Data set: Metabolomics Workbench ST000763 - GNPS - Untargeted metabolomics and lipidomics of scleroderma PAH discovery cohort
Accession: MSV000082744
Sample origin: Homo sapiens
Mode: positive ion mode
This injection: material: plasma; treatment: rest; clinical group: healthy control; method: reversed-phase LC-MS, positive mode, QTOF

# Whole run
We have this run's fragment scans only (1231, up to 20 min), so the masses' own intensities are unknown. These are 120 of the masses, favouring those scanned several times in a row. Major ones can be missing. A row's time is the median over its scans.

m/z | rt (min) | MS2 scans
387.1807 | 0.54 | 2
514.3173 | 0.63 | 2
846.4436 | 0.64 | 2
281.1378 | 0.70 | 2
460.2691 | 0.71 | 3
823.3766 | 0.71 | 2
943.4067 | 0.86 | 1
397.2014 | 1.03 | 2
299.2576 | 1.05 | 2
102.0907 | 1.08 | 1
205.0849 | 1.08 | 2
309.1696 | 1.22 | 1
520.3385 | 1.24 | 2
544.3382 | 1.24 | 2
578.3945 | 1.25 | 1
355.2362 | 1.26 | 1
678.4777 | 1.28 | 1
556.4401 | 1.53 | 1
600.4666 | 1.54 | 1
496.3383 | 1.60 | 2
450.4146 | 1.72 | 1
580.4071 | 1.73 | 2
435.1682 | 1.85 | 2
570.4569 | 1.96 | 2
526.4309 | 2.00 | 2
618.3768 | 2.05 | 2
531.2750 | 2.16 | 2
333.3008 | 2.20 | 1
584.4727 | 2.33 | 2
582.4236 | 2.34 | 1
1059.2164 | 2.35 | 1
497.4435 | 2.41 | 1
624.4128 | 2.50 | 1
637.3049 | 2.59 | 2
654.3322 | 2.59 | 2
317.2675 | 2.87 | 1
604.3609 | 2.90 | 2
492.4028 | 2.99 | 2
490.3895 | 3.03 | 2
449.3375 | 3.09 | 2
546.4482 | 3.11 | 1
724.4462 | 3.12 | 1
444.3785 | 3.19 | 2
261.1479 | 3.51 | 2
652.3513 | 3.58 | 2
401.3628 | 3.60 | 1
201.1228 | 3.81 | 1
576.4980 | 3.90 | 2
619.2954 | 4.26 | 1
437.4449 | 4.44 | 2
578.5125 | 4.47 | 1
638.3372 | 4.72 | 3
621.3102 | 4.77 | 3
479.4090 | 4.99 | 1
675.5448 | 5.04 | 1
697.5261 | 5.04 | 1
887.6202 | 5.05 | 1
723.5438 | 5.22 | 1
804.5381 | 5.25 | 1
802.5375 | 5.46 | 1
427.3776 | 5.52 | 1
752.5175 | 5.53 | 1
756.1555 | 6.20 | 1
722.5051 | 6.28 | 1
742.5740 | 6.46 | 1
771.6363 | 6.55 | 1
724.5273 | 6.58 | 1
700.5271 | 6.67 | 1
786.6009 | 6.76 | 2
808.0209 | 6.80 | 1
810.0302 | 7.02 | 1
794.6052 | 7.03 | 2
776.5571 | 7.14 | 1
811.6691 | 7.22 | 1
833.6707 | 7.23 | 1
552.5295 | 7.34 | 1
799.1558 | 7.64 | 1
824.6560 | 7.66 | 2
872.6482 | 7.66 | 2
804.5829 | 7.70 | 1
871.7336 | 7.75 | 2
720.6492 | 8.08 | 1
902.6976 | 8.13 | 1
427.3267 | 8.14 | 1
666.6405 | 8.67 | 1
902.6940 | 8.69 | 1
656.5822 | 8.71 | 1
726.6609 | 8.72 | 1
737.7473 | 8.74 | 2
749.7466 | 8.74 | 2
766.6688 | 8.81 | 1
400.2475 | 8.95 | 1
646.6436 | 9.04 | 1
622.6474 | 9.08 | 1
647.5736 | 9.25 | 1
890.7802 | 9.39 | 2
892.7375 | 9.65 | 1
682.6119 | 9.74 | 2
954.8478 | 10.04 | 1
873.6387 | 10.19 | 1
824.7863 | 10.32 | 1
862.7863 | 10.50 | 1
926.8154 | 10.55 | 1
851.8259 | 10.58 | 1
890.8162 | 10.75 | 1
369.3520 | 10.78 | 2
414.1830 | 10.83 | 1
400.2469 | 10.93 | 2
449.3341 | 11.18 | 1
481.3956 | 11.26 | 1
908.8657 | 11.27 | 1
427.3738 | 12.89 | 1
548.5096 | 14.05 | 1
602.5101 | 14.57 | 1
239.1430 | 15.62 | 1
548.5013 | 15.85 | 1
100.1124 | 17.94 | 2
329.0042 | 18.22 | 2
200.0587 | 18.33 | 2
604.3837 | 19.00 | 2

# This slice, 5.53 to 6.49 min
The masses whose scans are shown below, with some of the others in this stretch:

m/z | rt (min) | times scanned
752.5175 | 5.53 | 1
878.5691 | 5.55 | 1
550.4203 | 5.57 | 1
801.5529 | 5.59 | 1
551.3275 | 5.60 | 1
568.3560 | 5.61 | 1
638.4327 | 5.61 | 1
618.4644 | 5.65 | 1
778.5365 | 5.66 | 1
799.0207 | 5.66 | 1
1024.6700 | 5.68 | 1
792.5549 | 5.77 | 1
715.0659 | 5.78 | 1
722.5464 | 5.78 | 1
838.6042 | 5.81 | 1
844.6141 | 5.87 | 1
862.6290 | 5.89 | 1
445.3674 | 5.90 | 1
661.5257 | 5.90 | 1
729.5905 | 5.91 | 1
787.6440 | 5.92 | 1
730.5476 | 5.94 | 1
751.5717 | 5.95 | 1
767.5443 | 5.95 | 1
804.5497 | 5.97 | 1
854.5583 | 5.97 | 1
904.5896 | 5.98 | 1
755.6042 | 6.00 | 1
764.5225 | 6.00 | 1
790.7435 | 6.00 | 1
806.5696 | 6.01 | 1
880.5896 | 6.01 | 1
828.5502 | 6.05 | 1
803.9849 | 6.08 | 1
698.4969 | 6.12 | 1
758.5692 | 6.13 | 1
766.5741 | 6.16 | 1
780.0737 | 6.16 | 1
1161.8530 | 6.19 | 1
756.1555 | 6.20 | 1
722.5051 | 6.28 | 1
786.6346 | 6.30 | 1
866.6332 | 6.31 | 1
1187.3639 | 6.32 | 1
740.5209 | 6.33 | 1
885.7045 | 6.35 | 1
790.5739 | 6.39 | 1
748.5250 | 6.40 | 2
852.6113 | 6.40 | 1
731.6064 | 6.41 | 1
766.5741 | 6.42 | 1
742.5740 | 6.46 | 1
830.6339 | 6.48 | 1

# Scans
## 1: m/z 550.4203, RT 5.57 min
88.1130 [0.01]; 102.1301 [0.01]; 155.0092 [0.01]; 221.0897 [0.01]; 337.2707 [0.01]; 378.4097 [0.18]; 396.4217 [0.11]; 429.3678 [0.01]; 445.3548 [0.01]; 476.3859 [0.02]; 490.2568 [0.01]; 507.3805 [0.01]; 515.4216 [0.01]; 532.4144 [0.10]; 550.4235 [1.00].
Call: Ion formula probably C29H61NO6P+. A better scan would help confirm this. Confidence 0.73.
Peaks: m/z 378.4097 C26H52N+; m/z 396.4217 C26H54NO+; m/z 476.3859 C26H55NO4P+; m/z 532.4144 C29H59NO5P+; m/z 550.4235 C29H61NO6P+ precursor

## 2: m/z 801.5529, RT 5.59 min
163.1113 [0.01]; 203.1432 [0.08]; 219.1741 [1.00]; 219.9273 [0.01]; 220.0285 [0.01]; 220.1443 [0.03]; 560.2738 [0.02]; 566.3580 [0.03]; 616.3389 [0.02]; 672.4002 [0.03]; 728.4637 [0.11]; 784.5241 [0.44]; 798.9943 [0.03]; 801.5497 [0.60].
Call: [M+NH4]+ of C48H69N3O6; best candidate, uncertain: Irganox 3114, CC(C)(C)c1cc(Cn2c(=O)n(Cc3cc(C(C)(C)C)c(O)c(C(C)(C)C)c3)c(=O)n(Cc3cc(C(C)(C)C)c(O)c(C(C)(C)C)c3)c2=O)cc(C(C)(C)C)c1O. Confidence 0.66.
Peaks: m/z 203.1432 C14H19O+; m/z 219.1741 C15H23O+; m/z 728.4637 C44H62N3O6+; m/z 784.5241 C48H70N3O6+; m/z 801.5497 C48H73N4O6+ precursor
Ranked candidates for C48H69N3O6 [M+NH4]+: Irganox 3114, CC(C)(C)c1cc(Cn2c(=O)n(Cc3cc(C(C)(C)C)c(O)c(C(C)(C)C)c3)c(=O)n(Cc3cc(C(C)(C)C)c(O)c(C(C)(C)C)c3)c2=O)cc(C(C)(C)C)c1O (66%); other (34%)

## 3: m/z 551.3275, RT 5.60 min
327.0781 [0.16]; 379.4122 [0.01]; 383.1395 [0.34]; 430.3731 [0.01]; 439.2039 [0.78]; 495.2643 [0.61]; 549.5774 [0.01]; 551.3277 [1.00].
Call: [M+H]+ of C34H47O4P; best candidate, uncertain: bis(2,4-ditert-butylphenyl) phenyl phosphate, CC(C)(C)c1ccc(OP(=O)(Oc2ccccc2)Oc2ccc(C(C)(C)C)cc2C(C)(C)C)c(C(C)(C)C)c1. Confidence 0.55. Likely class: Organic phosphoric acids and derivatives.
Peaks: m/z 327.0781 C18H16O4P+; m/z 383.1395 C22H24O4P+; m/z 439.2039 C26H32O4P+; m/z 495.2643 C30H40O4P+; m/z 551.3277 C34H48O4P+ precursor
Ranked candidates for C34H47O4P [M+H]+: bis(2,4-ditert-butylphenyl) phenyl phosphate, CC(C)(C)c1ccc(OP(=O)(Oc2ccccc2)Oc2ccc(C(C)(C)C)cc2C(C)(C)C)c(C(C)(C)C)c1 (55%); other (45%)

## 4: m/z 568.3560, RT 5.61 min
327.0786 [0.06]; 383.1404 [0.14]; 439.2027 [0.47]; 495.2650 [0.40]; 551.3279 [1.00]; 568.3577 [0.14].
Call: Elutes with scan 3, and the two masses fit one molecule, C34H47O4P, as [M+H]+ there and [M+NH4]+ here. The ion is then C34H51NO4P+.
Peaks: m/z 327.0786 C18H16O4P+; m/z 383.1404 C22H24O4P+; m/z 439.2027 C26H32O4P+; m/z 495.2650 C30H40O4P+; m/z 551.3279 C34H48O4P+; m/z 568.3577 C34H51NO4P+ precursor
Ranked candidates for C34H47O4P [M+NH4]+: bis(2,4-ditert-butylphenyl) phenyl phosphate, CC(C)(C)c1ccc(OP(=O)(Oc2ccccc2)Oc2ccc(C(C)(C)C)cc2C(C)(C)C)c(C(C)(C)C)c1 (22%); CC(C)(C)c1ccc(OP(=O)(Oc2ccc(C(C)(C)C)cc2)Oc2ccc(C(C)(C)C)cc2C(C)(C)C)cc1 (in silico) (12%); other (66%)

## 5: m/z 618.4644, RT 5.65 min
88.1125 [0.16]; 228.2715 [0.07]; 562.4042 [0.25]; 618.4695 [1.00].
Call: Ion formula probably C32H68NNaO6P+. The selected precursor is its M+2 isotope peak.

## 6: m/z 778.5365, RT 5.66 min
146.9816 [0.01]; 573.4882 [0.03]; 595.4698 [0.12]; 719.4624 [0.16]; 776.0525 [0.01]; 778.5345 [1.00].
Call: Ion formula probably C42H78NNaO8P+. Confidence 0.51.
Peaks: m/z 146.9816 C2H5NaO4P+; m/z 719.4624 C39H69NaO8P+; m/z 778.5345 C42H78NNaO8P+ precursor

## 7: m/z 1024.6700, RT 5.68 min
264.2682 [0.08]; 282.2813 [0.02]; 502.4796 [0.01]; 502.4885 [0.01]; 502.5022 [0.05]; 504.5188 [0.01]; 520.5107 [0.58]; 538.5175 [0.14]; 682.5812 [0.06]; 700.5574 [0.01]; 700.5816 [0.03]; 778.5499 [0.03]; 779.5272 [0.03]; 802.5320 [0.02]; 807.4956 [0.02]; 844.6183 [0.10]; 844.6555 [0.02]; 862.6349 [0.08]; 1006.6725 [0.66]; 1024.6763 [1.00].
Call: C52H98NO18+; most likely C52H97NO18 as [M+H]+. No structure assigned. Confidence 0.99. Likely class: Sphingolipids.
Peaks: m/z 264.2682 C18H34N+; m/z 502.5022 C34H64NO+; m/z 844.6183 C46H86NO12+; m/z 862.6349 C50H88NO10+; m/z 1006.6725 C52H96NO17+; m/z 1024.6763 C52H98NO18+ precursor
Ranked candidates for C52H97NO18 [M+H]+: CCCCCCCCCCCCCC=CC(O)C(COC1OC(CO)C(OC2OC(CO)C(OC3OC(CO)C(O)C(O)C3O)C(O)C2O)C(O)C1O)NC(=O)CCCCCCCCCCCCCCC (27%); iGb3Cer d18:1/16:0, CCCCCCCCCCCCCC=CC(O)C(COC1OC(CO)C(OC2OC(CO)C(O)C(OC3OC(CO)C(O)C(O)C3O)C2O)C(O)C1O)NC(=O)CCCCCCCCCCCCCCC (7%); CCCCCCCCCCCCCC=CC(O)C(COC1OC(COC2OC(COC3OC(CO)C(O)C(O)C3O)C(O)C(O)C2O)C(O)C(O)C1O)NC(=O)CCCCCCCCCCCCCCC (4%); other (62%)

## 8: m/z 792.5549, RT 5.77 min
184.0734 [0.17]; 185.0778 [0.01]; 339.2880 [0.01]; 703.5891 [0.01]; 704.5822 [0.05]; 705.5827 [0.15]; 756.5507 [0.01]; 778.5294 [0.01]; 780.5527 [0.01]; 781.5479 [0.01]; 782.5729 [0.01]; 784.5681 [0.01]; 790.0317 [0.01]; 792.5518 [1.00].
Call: Ion formula C45H79NO8P+; adduct and structure open.

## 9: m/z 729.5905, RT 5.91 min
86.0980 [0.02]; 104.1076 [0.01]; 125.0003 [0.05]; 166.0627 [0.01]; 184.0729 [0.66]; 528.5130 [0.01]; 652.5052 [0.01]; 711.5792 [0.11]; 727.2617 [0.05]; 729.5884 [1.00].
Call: SM 36:2;O2, C41H81N2O6P, [M+H]+; sphingomyelin by its class-specific fragments. Only the total of carbons and double bonds is known.
Peaks: m/z 125.0003 C2H6O4P+; m/z 184.0729 C5H15NO4P+; m/z 711.5792 C41H80N2O5P+; m/z 729.5884 C41H82N2O6P+ precursor

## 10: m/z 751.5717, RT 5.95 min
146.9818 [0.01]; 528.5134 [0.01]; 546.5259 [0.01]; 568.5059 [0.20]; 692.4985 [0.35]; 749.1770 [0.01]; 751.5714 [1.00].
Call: Elutes with scan 9, and the two masses fit one molecule, C41H81N2O6P, as [M+H]+ there and [M+Na]+ here. Lipid SM 36:2;O2 (C41H81N2O6P, [M+Na]+); chains and positions are not fixed. Confidence 0.96.
Peaks: m/z 692.4985 C38H72NNaO6P+; m/z 751.5714 C41H81N2NaO6P+ precursor

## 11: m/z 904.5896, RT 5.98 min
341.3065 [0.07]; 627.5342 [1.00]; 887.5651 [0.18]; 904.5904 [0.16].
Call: C47H87NO13P+; most likely C47H83O13P as [M+NH4]+. No structure assigned. Confidence 0.99.
Peaks: m/z 341.3065 C21H41O3+; m/z 627.5342 C41H71O4+; m/z 887.5651 C47H84O13P+; m/z 904.5904 C47H87NO13P+ precursor

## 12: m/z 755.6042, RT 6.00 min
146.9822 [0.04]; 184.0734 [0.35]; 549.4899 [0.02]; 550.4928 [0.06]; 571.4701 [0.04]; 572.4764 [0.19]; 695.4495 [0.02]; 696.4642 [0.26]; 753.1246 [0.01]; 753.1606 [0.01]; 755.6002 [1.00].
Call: C43H84N2O6P+; most likely C43H83N2O6P as [M+H]+. No structure assigned.

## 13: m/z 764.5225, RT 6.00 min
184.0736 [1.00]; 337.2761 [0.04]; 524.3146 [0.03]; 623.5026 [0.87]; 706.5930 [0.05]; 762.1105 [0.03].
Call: Ion formula C43H75NO8P+; adduct and structure open. Confidence 0.99.
Peaks: m/z 184.0736 C5H15NO4P+

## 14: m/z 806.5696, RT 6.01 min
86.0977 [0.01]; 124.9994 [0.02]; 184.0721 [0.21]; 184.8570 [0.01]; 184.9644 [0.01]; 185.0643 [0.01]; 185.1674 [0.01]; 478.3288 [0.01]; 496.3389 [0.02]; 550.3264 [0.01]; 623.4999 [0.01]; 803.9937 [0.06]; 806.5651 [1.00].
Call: Level 3: PC 38:6 | C46H80NO8P | [M+H]+. Sum composition; the individual chains are not resolved.
Peaks: m/z 124.9994 C2H6O4P+; m/z 184.0721 C5H15NO4P+; m/z 496.3389 C24H51NO7P+; m/z 550.3264 C30H49NO6P+; m/z 806.5651 C46H81NO8P+ precursor

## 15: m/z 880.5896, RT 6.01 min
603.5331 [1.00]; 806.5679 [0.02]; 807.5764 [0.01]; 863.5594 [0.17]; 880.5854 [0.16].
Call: C45H87NO13P+; most likely C45H83O13P as [M+NH4]+. No structure assigned. Confidence 1.00.
Peaks: m/z 603.5331 C39H71O4+; m/z 863.5594 C45H84O13P+; m/z 880.5854 C45H87NO13P+ precursor

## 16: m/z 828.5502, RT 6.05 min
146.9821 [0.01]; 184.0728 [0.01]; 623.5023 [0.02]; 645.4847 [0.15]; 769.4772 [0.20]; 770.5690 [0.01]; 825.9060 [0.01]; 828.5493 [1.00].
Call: Appears at about the same time as scan 14, and the two masses fit one molecule, C46H80NO8P, as [M+H]+ there and [M+Na]+ here. The ion is then C46H80NNaO8P+.
Peaks: m/z 769.4772 C43H71NaO8P+; m/z 828.5493 C46H80NNaO8P+ precursor

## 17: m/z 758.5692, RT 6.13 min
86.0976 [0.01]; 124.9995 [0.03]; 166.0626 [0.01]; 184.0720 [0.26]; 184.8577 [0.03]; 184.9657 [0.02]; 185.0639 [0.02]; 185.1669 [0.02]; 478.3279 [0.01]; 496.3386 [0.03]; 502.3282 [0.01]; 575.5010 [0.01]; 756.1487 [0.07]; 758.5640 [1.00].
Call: phosphatidylcholine; PC 34:2; C42H80NO8P; [M+H]+.
Peaks: m/z 86.0976 C5H12N+; m/z 124.9995 C2H6O4P+; m/z 496.3386 C24H51NO7P+; m/z 502.3282 C26H49NO6P+; m/z 758.5640 C42H81NO8P+ precursor

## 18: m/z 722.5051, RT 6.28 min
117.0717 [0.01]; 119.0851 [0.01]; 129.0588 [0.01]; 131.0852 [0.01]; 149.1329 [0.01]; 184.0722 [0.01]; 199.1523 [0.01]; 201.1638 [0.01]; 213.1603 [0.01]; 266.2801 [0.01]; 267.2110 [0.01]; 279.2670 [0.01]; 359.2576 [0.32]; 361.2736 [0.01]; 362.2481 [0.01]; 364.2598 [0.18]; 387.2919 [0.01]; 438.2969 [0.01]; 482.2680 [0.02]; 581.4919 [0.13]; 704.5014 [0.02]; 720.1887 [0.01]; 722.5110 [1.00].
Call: C41H73NO7P+; most likely C41H72NO7P as [M+H]+. No structure assigned. Confidence 0.99.
Peaks: m/z 359.2576 C23H35O3+; m/z 364.2598 C18H39NO4P+; m/z 482.2680 C25H41NO6P+; m/z 704.5014 C41H71NO6P+; m/z 722.5110 C41H73NO7P+ precursor

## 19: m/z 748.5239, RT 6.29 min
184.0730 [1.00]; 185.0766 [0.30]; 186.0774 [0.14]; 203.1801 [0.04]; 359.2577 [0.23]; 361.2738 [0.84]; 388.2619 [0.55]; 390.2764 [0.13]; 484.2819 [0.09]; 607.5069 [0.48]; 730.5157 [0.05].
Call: Ion formula C43H75NO7P+; adduct and structure open. Confidence 0.99. Likely class: Glycerophospholipids.
Peaks: m/z 184.0730 C5H15NO4P+; m/z 359.2577 C23H35O3+; m/z 361.2738 C23H37O3+; m/z 390.2764 C20H41NO4P+; m/z 484.2819 C25H43NO6P+; m/z 730.5157 C43H73NO6P+

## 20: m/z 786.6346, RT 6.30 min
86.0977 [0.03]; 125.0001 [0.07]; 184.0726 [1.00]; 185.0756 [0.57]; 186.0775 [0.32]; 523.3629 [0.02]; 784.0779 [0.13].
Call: Formula only (level 4): ion C45H89NO7P+; adduct uncertain.
Peaks: m/z 125.0001 C2H6O4P+; m/z 184.0726 C5H15NO4P+

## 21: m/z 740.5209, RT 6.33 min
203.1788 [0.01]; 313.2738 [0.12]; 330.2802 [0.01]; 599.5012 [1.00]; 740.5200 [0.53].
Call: Ion formula C41H75NO8P+; adduct and structure open. Confidence 1.00.
Peaks: m/z 313.2738 C19H37O3+; m/z 599.5012 C39H67O4+; m/z 740.5200 C41H75NO8P+ precursor

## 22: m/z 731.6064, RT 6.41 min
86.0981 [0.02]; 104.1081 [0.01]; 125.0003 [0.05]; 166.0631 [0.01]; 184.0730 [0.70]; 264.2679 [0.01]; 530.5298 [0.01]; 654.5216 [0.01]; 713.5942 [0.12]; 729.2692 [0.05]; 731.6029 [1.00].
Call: SM 36:1;O2, C41H83N2O6P, [M+H]+; sphingomyelin by its class-specific fragments. Sum composition; the individual chains are not resolved.
Peaks: m/z 125.0003 C2H6O4P+; m/z 184.0730 C5H15NO4P+; m/z 713.5942 C41H82N2O5P+; m/z 731.6029 C41H84N2O6P+ precursor

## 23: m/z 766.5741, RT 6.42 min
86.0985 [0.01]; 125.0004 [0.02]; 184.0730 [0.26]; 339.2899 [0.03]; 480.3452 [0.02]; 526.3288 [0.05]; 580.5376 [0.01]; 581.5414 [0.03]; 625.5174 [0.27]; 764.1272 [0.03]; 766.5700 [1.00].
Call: Level 3: PC O-36:5 | C44H80NO7P | [M+H]+.
Peaks: m/z 125.0004 C2H6O4P+; m/z 184.0730 C5H15NO4P+; m/z 339.2899 C21H39O3+; m/z 480.3452 C24H51NO6P+; m/z 526.3288 C28H49NO6P+; m/z 766.5700 C44H81NO7P+ precursor

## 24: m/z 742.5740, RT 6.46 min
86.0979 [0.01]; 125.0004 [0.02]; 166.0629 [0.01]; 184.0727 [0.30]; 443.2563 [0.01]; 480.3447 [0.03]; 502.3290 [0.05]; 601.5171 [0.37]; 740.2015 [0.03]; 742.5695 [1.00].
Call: Level 3: PC O-34:3 | C42H80NO7P | [M+H]+. Sum composition; the individual chains are not resolved.
Peaks: m/z 125.0004 C2H6O4P+; m/z 184.0727 C5H15NO4P+; m/z 480.3447 C24H51NO6P+; m/z 502.3290 C26H49NO6P+; m/z 601.5171 C39H69O4+; m/z 742.5695 C42H81NO7P+ precursor

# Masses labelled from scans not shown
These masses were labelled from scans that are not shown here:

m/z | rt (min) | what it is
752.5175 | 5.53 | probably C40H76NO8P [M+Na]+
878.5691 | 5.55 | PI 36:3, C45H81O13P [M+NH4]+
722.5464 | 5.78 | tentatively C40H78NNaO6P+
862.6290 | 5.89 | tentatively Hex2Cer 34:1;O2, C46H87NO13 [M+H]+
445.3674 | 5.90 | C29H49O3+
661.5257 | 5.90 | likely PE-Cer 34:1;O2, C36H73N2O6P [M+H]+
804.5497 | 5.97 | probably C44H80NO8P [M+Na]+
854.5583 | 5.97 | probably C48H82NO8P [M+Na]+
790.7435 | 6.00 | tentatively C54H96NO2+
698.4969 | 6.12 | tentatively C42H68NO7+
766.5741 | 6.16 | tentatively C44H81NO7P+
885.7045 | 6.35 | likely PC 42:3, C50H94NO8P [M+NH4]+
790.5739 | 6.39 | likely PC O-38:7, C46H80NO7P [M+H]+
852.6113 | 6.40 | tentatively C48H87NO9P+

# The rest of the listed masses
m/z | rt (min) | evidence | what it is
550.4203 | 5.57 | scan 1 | tentatively C29H61NO6P+
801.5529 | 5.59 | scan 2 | tentatively Irganox 3114, C48H69N3O6 [M+NH4]+, usually a lab contaminant
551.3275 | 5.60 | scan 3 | tentatively bis(2,4-ditert-butylphenyl) phenyl phosphate, C34H47O4P [M+H]+, usually a lab contaminant
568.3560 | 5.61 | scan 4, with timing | probably [M+NH4]+ of the molecule that gives 551.3275 (tentatively bis(2,4-ditert-butylphenyl) phenyl phosphate), usually a lab contaminant
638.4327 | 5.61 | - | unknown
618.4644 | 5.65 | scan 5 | perhaps an isotope peak of C32H68NNaO6P+
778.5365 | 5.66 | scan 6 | tentatively C42H78NNaO8P+
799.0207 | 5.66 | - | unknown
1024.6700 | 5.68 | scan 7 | probably C52H97NO18 [M+H]+
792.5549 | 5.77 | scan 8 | probably C45H79NO8P+
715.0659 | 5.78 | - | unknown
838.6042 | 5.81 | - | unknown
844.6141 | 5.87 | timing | probably [M+H-H2O]+ of the molecule that gives 862.6290 (tentatively Hex2Cer 34:1;O2)
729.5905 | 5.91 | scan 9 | SM 36:2;O2, C41H81N2O6P [M+H]+
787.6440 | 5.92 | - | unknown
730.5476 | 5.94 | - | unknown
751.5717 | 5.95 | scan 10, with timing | probably [M+Na]+ of the molecule that gives 729.5905 (SM 36:2;O2)
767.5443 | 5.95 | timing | probably [M+K]+ of the molecule that gives 729.5905 (SM 36:2;O2)
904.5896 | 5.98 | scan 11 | probably C47H83O13P [M+NH4]+
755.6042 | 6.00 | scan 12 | probably C43H83N2O6P [M+H]+
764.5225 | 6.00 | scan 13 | C43H75NO8P+
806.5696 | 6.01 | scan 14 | PC 38:6, C46H80NO8P [M+H]+
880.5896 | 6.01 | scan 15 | probably C45H83O13P [M+NH4]+
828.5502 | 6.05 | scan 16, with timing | probably [M+Na]+ of the molecule that gives 806.5696 (PC 38:6)
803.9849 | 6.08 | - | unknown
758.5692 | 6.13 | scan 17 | PC 34:2, C42H80NO8P [M+H]+
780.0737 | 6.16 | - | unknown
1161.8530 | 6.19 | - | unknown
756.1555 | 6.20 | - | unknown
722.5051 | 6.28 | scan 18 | probably C41H72NO7P [M+H]+
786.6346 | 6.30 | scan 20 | C45H89NO7P+
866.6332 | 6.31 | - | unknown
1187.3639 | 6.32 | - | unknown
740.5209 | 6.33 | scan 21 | C41H75NO8P+
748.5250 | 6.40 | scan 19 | C43H75NO7P+
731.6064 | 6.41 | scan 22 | SM 36:1;O2, C41H83N2O6P [M+H]+
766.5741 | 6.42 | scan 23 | PC O-36:5, C44H80NO7P [M+H]+
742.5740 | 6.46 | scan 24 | PC O-34:3, C42H80NO7P [M+H]+
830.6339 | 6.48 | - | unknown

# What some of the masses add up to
- At 5.60 min, 2 masses probably come from one molecule, tentatively bis(2,4-ditert-butylphenyl) phenyl phosphate (C34H47O4P), usually a lab contaminant: 551.3275 [M+H]+ and 568.3560 [M+NH4]+.
- At 5.89 min, 2 masses probably come from one molecule, tentatively Hex2Cer 34:1;O2 (C46H87NO13): 862.6290 [M+H]+ and 844.6141 [M+H-H2O]+.
- At 5.91 min, 3 masses probably come from one molecule, SM 36:2;O2 (C41H81N2O6P): 729.5905 [M+H]+, 751.5717 [M+Na]+ and 767.5443 [M+K]+.
- At 6.01 min, 2 masses probably come from one molecule, PC 38:6 (C46H80NO8P): 806.5696 [M+H]+ and 828.5502 [M+Na]+.